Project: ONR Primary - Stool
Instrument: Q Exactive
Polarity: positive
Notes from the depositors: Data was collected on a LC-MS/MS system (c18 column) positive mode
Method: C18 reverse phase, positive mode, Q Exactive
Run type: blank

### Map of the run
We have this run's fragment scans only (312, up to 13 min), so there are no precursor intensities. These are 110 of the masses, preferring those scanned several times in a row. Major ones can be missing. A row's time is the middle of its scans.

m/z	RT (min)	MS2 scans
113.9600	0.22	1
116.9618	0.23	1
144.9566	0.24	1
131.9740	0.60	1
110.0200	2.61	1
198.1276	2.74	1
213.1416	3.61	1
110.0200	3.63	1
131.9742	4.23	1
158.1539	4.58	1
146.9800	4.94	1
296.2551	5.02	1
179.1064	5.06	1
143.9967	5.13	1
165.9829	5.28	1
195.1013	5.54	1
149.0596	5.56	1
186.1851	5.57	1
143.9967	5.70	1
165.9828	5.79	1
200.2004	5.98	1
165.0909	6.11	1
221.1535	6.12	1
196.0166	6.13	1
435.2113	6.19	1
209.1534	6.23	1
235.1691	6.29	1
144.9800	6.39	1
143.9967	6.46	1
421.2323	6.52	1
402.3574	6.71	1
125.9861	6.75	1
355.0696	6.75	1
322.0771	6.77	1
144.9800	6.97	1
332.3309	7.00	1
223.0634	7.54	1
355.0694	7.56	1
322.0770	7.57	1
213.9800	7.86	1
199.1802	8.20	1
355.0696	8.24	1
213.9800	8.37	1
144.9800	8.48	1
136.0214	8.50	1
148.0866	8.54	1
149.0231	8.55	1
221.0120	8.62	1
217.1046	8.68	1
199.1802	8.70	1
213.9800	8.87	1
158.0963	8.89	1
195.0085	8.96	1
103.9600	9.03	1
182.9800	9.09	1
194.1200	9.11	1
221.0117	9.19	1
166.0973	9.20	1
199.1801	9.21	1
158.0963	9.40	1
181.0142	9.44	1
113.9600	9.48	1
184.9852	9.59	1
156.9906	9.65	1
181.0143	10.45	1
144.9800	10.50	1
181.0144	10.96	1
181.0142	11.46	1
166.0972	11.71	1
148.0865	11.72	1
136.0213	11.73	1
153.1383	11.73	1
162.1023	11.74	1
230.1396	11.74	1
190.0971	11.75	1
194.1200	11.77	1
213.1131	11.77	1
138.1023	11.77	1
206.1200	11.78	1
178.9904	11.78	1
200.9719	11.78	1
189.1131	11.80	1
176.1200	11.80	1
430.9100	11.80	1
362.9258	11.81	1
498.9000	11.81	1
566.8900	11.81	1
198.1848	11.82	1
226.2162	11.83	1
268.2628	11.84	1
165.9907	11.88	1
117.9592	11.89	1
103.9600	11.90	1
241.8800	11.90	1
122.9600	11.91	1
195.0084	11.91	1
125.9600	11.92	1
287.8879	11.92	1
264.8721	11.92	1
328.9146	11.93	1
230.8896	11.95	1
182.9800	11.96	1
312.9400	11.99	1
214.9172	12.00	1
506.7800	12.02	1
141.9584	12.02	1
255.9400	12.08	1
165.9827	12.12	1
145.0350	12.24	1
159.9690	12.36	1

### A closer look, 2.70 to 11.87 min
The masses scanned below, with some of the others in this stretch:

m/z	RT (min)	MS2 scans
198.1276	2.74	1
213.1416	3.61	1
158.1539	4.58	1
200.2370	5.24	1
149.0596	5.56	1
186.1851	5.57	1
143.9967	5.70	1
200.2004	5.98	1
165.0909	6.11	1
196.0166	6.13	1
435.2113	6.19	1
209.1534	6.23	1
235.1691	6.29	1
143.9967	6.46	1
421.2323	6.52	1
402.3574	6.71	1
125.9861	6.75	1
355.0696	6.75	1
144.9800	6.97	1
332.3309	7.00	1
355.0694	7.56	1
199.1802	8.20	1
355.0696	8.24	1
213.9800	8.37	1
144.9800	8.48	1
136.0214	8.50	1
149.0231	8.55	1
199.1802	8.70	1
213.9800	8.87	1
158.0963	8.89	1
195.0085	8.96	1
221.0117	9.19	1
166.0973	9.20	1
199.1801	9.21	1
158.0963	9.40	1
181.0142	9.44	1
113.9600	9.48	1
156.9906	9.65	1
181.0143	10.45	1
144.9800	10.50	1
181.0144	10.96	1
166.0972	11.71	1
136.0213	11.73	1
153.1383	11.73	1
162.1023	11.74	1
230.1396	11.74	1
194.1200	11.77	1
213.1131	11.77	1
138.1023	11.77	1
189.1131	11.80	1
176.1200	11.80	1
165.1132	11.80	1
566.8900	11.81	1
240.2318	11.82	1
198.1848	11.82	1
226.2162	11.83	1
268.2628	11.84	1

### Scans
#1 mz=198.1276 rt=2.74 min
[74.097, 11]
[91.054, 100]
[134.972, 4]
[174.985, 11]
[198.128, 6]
The ion is C14H16N+. Likely class: Benzene and substituted derivatives.
Fragment ions: 91.054 = C7H7+ | 198.128 = C14H16N+ (precursor)

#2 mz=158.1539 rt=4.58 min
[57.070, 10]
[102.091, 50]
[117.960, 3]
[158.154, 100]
C9H20NO+; most likely C9H19NO as [M+H]+. No structure assigned.
Fragment ions: 57.070 = C4H9+ | 102.091 = C5H12NO+ (loss of C4H8) | 158.154 = C9H20NO+ (precursor)

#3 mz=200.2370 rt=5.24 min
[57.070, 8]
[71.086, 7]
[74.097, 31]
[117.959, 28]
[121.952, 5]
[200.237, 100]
The ion is C13H30N+. Likely class: Organonitrogen compounds.
Fragment ions: 57.070 = C4H9+ | 71.086 = C5H11+ | 74.097 = C4H12N+ | 200.237 = C13H30N+ (precursor)

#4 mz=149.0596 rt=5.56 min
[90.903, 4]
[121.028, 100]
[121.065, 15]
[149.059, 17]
The ion is C9H9O2+.
Fragment ions: 121.028 = C7H5O2+ (loss of C2H4) | 121.065 = C8H9O+ (loss of CO) | 149.059 = C9H9O2+ (precursor)

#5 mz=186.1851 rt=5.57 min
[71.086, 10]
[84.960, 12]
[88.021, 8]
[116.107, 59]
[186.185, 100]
C11H24NO+; most likely C11H23NO as [M+H]+. No structure assigned.
Candidates for C11H23NO [M+H]+, with the chance of each: CCC(C)CNC(=O)C(C)C(C)C (in silico) (0.12) | N-[(2S)-2-methylbutyl]hexanamide, CCCCCC(=O)NCC(C)CC (0.08) | 3-methyl-N-(2-methylbutyl)pentanamide, CCC(C)CNC(=O)CC(C)CC (0.08) | N-pentylhexanamide, CCCCCNC(=O)CCCCC (0.07) | other (0.65)
Fragment ions: 71.086 = C5H11+ | 116.107 = C6H14NO+ (loss of C5H10) | 186.185 = C11H24NO+ (precursor)

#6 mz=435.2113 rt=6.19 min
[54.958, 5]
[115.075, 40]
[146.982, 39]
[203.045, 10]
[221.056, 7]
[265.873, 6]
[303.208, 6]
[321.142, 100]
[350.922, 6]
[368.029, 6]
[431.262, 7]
C18H37NaO8P+; most likely C18H37O8P as [M+Na]+. No structure assigned. Likely class: Organic phosphoric acids and derivatives.
Candidates for C18H37O8P [M+Na]+, with the chance of each: bis(2-butoxyethyl) 2-(4-oxobutoxy)ethyl phosphate, CCCCOCCOP(=O)(OCCOCCCC)OCCOCCCC=O (0.11) | CCCCOCCOP(=O)(OCCOCCCC)OCCOC(=O)CCC (in silico) (0.08) | CCCCOCCOP(=O)(OCCOCCCC)OCCOC(=O)C(C)C (in silico) (0.03) | other (0.78)
Fragment ions: 115.075 = C6H11O2+ | 146.982 = C2H5NaO4P+ | 221.056 = C6H15NaO5P+ | 303.208 = C16H32O3P+ | 321.142 = C12H27NaO6P+

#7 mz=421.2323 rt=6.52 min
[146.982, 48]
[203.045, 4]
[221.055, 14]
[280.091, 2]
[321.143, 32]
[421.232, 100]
C18H39NaO7P+; most likely C18H39O7P as [M+Na]+. No structure assigned. Likely class: Organic phosphoric acids and derivatives.
Candidates for C18H39O7P [M+Na]+, with the chance of each: Tri(butoxyethyl)phosphate, CCCCOCCOP(=O)(OCCOCCCC)OCCOCCCC (0.17) | other (0.83)
Fragment ions: 146.982 = C2H5NaO4P+ | 203.045 = C6H13NaO4P+ | 221.055 = C6H15NaO5P+ | 321.143 = C12H27NaO6P+ | 421.232 = C18H39NaO7P+ (precursor)

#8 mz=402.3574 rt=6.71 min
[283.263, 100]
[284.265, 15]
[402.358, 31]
The ion is C23H48NO4+.
Fragment ions: 283.263 = C18H35O2+ | 402.358 = C23H48NO4+ (precursor)

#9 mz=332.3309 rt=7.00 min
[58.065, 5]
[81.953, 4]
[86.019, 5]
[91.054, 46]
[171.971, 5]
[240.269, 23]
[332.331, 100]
Benzyl-dimethyl-tetradecylammonium, CCCCCCCCCCCCCC[N+](C)(C)Cc1ccccc1 or a close isomer (C23H42N, [M]+). Likely class: Benzene and substituted derivatives.
Fragment ions: 58.065 = C3H8N+ | 91.054 = C7H7+ | 240.269 = C16H34N+ (loss of C7H8) | 332.331 = C23H42N+ (precursor)

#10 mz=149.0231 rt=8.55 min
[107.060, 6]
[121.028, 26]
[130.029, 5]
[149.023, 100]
The ion is C8H5O3+.
Fragment ions: 121.028 = C7H5O2+ (loss of CO) | 149.023 = C8H5O3+ (precursor)

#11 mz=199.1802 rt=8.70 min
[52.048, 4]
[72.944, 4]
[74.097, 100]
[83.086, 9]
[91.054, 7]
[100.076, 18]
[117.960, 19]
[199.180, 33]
C11H23N2O+; most likely C11H22N2O as [M+H]+. No structure assigned. Likely class: Organic carbonic acids and derivatives.
Candidates for C11H22N2O [M+H]+, with the chance of each: 3-cyclohexyl-1,1-diethylurea, CCN(CC)C(=O)NC1CCCCC1 (0.20) | other (0.80)
Fragment ions: 74.097 = C4H12N+ | 83.086 = C6H11+ | 91.054 = C7H7+ | 100.076 = C5H10NO+ (loss of C6H13N) | 199.180 = C11H23N2O+ (precursor)

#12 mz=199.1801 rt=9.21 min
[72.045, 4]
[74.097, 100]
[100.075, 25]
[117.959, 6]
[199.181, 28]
C11H23N2O+; most likely C11H22N2O as [M+H]+. No structure assigned. Likely class: Organic carbonic acids and derivatives.
Candidates for C11H22N2O [M+H]+, with the chance of each: 3-cyclohexyl-1,1-diethylurea, CCN(CC)C(=O)NC1CCCCC1 (0.20) | other (0.80)
Fragment ions: 72.045 = C3H6NO+ | 74.097 = C4H12N+ | 100.075 = C5H10NO+ (loss of C6H13N) | 199.181 = C11H23N2O+ (precursor)

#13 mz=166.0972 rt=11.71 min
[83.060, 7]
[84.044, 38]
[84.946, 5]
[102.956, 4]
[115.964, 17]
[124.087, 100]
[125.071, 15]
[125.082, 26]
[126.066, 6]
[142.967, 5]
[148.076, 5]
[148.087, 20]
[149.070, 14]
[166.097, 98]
C8H12N3O+; most likely C8H11N3O as [M+H]+. No structure assigned.
Candidates for C8H11N3O [M+H]+, with the chance of each: N-(2,5-dimethylpyrimidin-4-yl)acetamide, CC(=O)Nc1nc(C)ncc1C (in silico) (0.08) | CC(=O)Nc1cnc(C)nc1C (in silico) (0.07) | 1-(4,6-dimethyl-1,3,5-triazin-2-yl)propan-2-one, CC(=O)Cc1nc(C)nc(C)n1 (0.03) | N-(2,6-dimethylpyrimidin-4-yl)acetamide, CC(=O)Nc1cc(C)nc(C)n1 (in silico) (0.03) | other (0.79)
Fragment ions: 83.060 = C4H7N2+ (loss of C4H5NO) | 84.044 = C4H6NO+ (loss of C4H6N2) | 124.087 = C6H10N3+ (loss of C2H2O) | 125.071 = C6H9N2O+ (loss of C2H3N) | 126.066 = C5H8N3O+ (loss of C3H4) | 148.087 = C8H10N3+ (loss of H2O) | 149.070 = C8H9N2O+ (loss of NH3) | 166.097 = C8H12N3O+ (precursor)

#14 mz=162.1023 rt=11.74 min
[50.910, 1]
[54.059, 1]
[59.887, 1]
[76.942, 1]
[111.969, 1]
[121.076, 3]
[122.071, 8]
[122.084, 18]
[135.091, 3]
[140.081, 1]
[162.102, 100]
The ion is C9H12N3+.
Fragment ions: 121.076 = C7H9N2+ (loss of C2H3N) | 122.071 = C6H8N3+ (loss of C3H4) | 122.084 = C7H10N2+• | 135.091 = C8H11N2+ (loss of HCN) | 162.102 = C9H12N3+ (precursor)

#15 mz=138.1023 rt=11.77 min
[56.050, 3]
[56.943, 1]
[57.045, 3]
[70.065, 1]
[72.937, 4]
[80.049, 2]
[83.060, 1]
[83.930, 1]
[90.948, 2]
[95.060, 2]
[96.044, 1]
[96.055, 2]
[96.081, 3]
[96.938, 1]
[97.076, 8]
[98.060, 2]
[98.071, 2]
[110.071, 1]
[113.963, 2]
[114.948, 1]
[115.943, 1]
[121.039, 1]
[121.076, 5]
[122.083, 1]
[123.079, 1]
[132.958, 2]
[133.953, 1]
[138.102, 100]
The ion is C7H12N3+.
Fragment ions: 56.050 = C3H6N+ (loss of C4H6N2) | 57.045 = C2H5N2+ (loss of C5H7N) | 70.065 = C4H8N+ (loss of C3H4N2) | 80.049 = C5H6N+ (loss of C2H6N2) | 83.060 = C4H7N2+ (loss of C3H5N) | 95.060 = C5H7N2+ (loss of C2H5N) | 96.055 = C4H6N3+ (loss of C3H6) | 96.081 = C6H10N+ (loss of CH2N2) | 97.076 = C5H9N2+ (loss of C2H3N) | 98.071 = C4H8N3+ (loss of C3H4) | 110.071 = C5H8N3+ (loss of C2H4) | 121.076 = C7H9N2+ (loss of NH3) | 122.083 = C7H10N2+• | 138.102 = C7H12N3+ (precursor)

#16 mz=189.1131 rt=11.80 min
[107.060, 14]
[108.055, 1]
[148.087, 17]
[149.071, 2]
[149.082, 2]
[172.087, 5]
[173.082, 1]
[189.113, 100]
The ion is C10H13N4+. Possibly formed in the source.
Fragment ions: 107.060 = C6H7N2+ (loss of C4H6N2) | 108.055 = C5H6N3+ (loss of C5H7N) | 148.087 = C8H10N3+ (loss of C2H3N) | 149.082 = C7H9N4+ (loss of C3H4) | 172.087 = C10H10N3+ (loss of NH3) | 173.082 = C9H9N4+ (loss of CH4) | 189.113 = C10H13N4+ (precursor)

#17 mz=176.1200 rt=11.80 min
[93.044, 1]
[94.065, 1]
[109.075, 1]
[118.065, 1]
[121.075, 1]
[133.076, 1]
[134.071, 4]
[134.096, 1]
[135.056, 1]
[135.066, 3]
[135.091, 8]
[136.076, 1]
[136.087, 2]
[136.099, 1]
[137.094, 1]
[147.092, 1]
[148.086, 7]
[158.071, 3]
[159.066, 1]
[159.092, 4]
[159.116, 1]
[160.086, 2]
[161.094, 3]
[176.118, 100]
The ion is C10H14N3+.
Fragment ions: 93.044 = C5H5N2+ (loss of C5H9N) | 94.065 = C6H8N+ (loss of C4H6N2) | 109.075 = C6H9N2+ (loss of C4H5N) | 118.065 = C8H8N+ (loss of C2H6N2) | 121.075 = C7H9N2+ (loss of C3H5N) | 133.076 = C8H9N2+ (loss of C2H5N) | 134.071 = C7H8N3+ (loss of C3H6) | 134.096 = C9H12N+ (loss of CH2N2) | 135.091 = C8H11N2+ (loss of C2H3N) | 136.087 = C7H10N3+ (loss of C3H4) | 136.099 = C8H12N2+• | 137.094 = C7H11N3+• | 147.092 = C9H11N2+ (loss of CH3N) | 148.086 = C8H10N3+ (loss of C2H4) | 159.092 = C10H11N2+ (loss of NH3) | 160.086 = C9H10N3+ (loss of CH4) | 161.094 = C9H11N3+• | 176.118 = C10H14N3+ (precursor)

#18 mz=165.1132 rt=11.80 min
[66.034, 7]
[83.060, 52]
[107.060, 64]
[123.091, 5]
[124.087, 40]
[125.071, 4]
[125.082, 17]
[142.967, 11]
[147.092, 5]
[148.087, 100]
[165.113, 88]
The ion is C8H13N4+.
Fragment ions: 66.034 = C4H4N+ (loss of C4H9N3) | 83.060 = C4H7N2+ (loss of C4H6N2) | 107.060 = C6H7N2+ (loss of C2H6N2) | 123.091 = C7H11N2+ (loss of CH2N2) | 124.087 = C6H10N3+ (loss of C2H3N) | 125.082 = C5H9N4+ (loss of C3H4) | 148.087 = C8H10N3+ (loss of NH3) | 165.113 = C8H13N4+ (precursor)

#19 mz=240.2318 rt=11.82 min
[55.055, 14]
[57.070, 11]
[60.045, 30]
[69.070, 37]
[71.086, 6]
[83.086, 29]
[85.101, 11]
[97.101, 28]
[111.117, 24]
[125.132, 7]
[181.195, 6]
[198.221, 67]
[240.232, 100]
The ion is C15H30NO+.
Fragment ions: 55.055 = C4H7+ | 57.070 = C4H9+ | 60.045 = C2H6NO+ | 69.070 = C5H9+ | 71.086 = C5H11+ | 83.086 = C6H11+ | 85.101 = C6H13+ | 97.101 = C7H13+ | 111.117 = C8H15+ | 125.132 = C9H17+ | 181.195 = C13H25+ (loss of C2H5NO) | 198.221 = C13H28N+ (loss of C2H2O) | 240.232 = C15H30NO+ (precursor)

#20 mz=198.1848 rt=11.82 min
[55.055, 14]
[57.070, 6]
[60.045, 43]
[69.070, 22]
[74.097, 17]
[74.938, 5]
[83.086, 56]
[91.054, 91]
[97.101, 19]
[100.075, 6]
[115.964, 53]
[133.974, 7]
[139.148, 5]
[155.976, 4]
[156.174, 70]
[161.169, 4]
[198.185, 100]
Best ion formula, uncertain: C12H24NO+.
Fragment ions: 55.055 = C4H7+ | 57.070 = C4H9+ | 60.045 = C2H6NO+ | 69.070 = C5H9+ | 74.097 = C4H12N+ | 83.086 = C6H11+ | 91.054 = C7H7+ | 97.101 = C7H13+ | 100.075 = C5H10NO+ (loss of C7H14) | 139.148 = C10H19+ (loss of C2H5NO) | 156.174 = C10H22N+ (loss of C2H2O) | 198.185 = C12H24NO+ (precursor)

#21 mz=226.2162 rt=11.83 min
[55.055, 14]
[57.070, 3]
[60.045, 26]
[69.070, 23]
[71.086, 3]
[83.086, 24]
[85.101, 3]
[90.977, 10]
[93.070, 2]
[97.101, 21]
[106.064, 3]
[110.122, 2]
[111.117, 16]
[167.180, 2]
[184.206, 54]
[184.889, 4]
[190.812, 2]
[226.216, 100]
The ion is C14H28NO+.
Fragment ions: 55.055 = C4H7+ | 57.070 = C4H9+ | 60.045 = C2H6NO+ | 69.070 = C5H9+ | 71.086 = C5H11+ | 83.086 = C6H11+ | 85.101 = C6H13+ | 93.070 = C7H9+ | 97.101 = C7H13+ | 111.117 = C8H15+ | 167.180 = C12H23+ (loss of C2H5NO) | 184.206 = C12H26N+ (loss of C2H2O) | 226.216 = C14H28NO+ (precursor)

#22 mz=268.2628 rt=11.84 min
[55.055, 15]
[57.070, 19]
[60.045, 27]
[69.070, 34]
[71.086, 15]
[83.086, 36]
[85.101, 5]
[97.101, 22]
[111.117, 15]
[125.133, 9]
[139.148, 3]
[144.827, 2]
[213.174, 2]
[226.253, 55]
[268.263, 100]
The ion is C17H34NO+.
Fragment ions: 55.055 = C4H7+ | 57.070 = C4H9+ | 60.045 = C2H6NO+ | 69.070 = C5H9+ | 71.086 = C5H11+ | 83.086 = C6H11+ | 85.101 = C6H13+ | 97.101 = C7H13+ | 111.117 = C8H15+ | 125.133 = C9H17+ | 139.148 = C10H19+ | 226.253 = C15H32N+ (loss of C2H2O) | 268.263 = C17H34NO+ (precursor)

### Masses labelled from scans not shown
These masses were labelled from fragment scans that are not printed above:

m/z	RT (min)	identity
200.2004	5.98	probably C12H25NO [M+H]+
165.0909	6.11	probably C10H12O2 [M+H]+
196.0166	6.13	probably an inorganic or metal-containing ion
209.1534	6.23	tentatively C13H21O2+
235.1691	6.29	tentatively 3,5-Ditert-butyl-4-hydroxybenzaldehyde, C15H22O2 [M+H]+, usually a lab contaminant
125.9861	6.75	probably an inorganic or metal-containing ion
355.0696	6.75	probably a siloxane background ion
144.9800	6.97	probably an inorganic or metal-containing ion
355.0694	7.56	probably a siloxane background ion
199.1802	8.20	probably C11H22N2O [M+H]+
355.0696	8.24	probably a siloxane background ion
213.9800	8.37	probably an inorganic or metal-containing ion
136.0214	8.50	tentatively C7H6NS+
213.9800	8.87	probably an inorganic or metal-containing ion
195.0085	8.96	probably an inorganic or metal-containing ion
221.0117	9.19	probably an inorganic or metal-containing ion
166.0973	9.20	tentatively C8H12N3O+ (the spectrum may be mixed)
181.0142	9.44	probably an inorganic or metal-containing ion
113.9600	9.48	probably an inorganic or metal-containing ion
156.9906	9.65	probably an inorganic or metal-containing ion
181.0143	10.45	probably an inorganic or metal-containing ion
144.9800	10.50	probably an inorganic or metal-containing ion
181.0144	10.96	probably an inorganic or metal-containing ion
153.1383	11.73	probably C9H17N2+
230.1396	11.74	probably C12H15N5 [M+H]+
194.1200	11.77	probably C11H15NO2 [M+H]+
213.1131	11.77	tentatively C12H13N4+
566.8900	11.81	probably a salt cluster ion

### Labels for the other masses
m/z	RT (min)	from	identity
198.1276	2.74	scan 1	C14H16N+
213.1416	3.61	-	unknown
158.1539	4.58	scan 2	probably C9H19NO [M+H]+
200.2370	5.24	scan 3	C13H30N+
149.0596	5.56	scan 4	C9H9O2+
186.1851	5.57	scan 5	probably C11H23NO [M+H]+
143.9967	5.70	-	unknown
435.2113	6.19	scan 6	probably C18H37O8P [M+Na]+
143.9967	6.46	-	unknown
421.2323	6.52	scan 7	probably C18H39O7P [M+Na]+
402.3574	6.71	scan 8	C23H48NO4+
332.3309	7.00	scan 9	Benzyl-dimethyl-tetradecylammonium or an isomer, C23H42N [M]+, usually a lab contaminant
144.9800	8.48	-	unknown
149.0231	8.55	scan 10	C8H5O3+
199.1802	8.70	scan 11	probably C11H22N2O [M+H]+
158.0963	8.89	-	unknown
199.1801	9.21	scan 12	probably C11H22N2O [M+H]+
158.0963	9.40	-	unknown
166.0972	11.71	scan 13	probably C8H11N3O [M+H]+
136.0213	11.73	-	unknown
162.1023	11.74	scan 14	C9H12N3+
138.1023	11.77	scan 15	C7H12N3+
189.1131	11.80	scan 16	C10H13N4+
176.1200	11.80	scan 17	C10H14N3+
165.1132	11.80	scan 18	C8H13N4+
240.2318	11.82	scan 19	C15H30NO+
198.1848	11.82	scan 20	tentatively C12H24NO+
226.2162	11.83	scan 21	C14H28NO+
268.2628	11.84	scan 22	C17H34NO+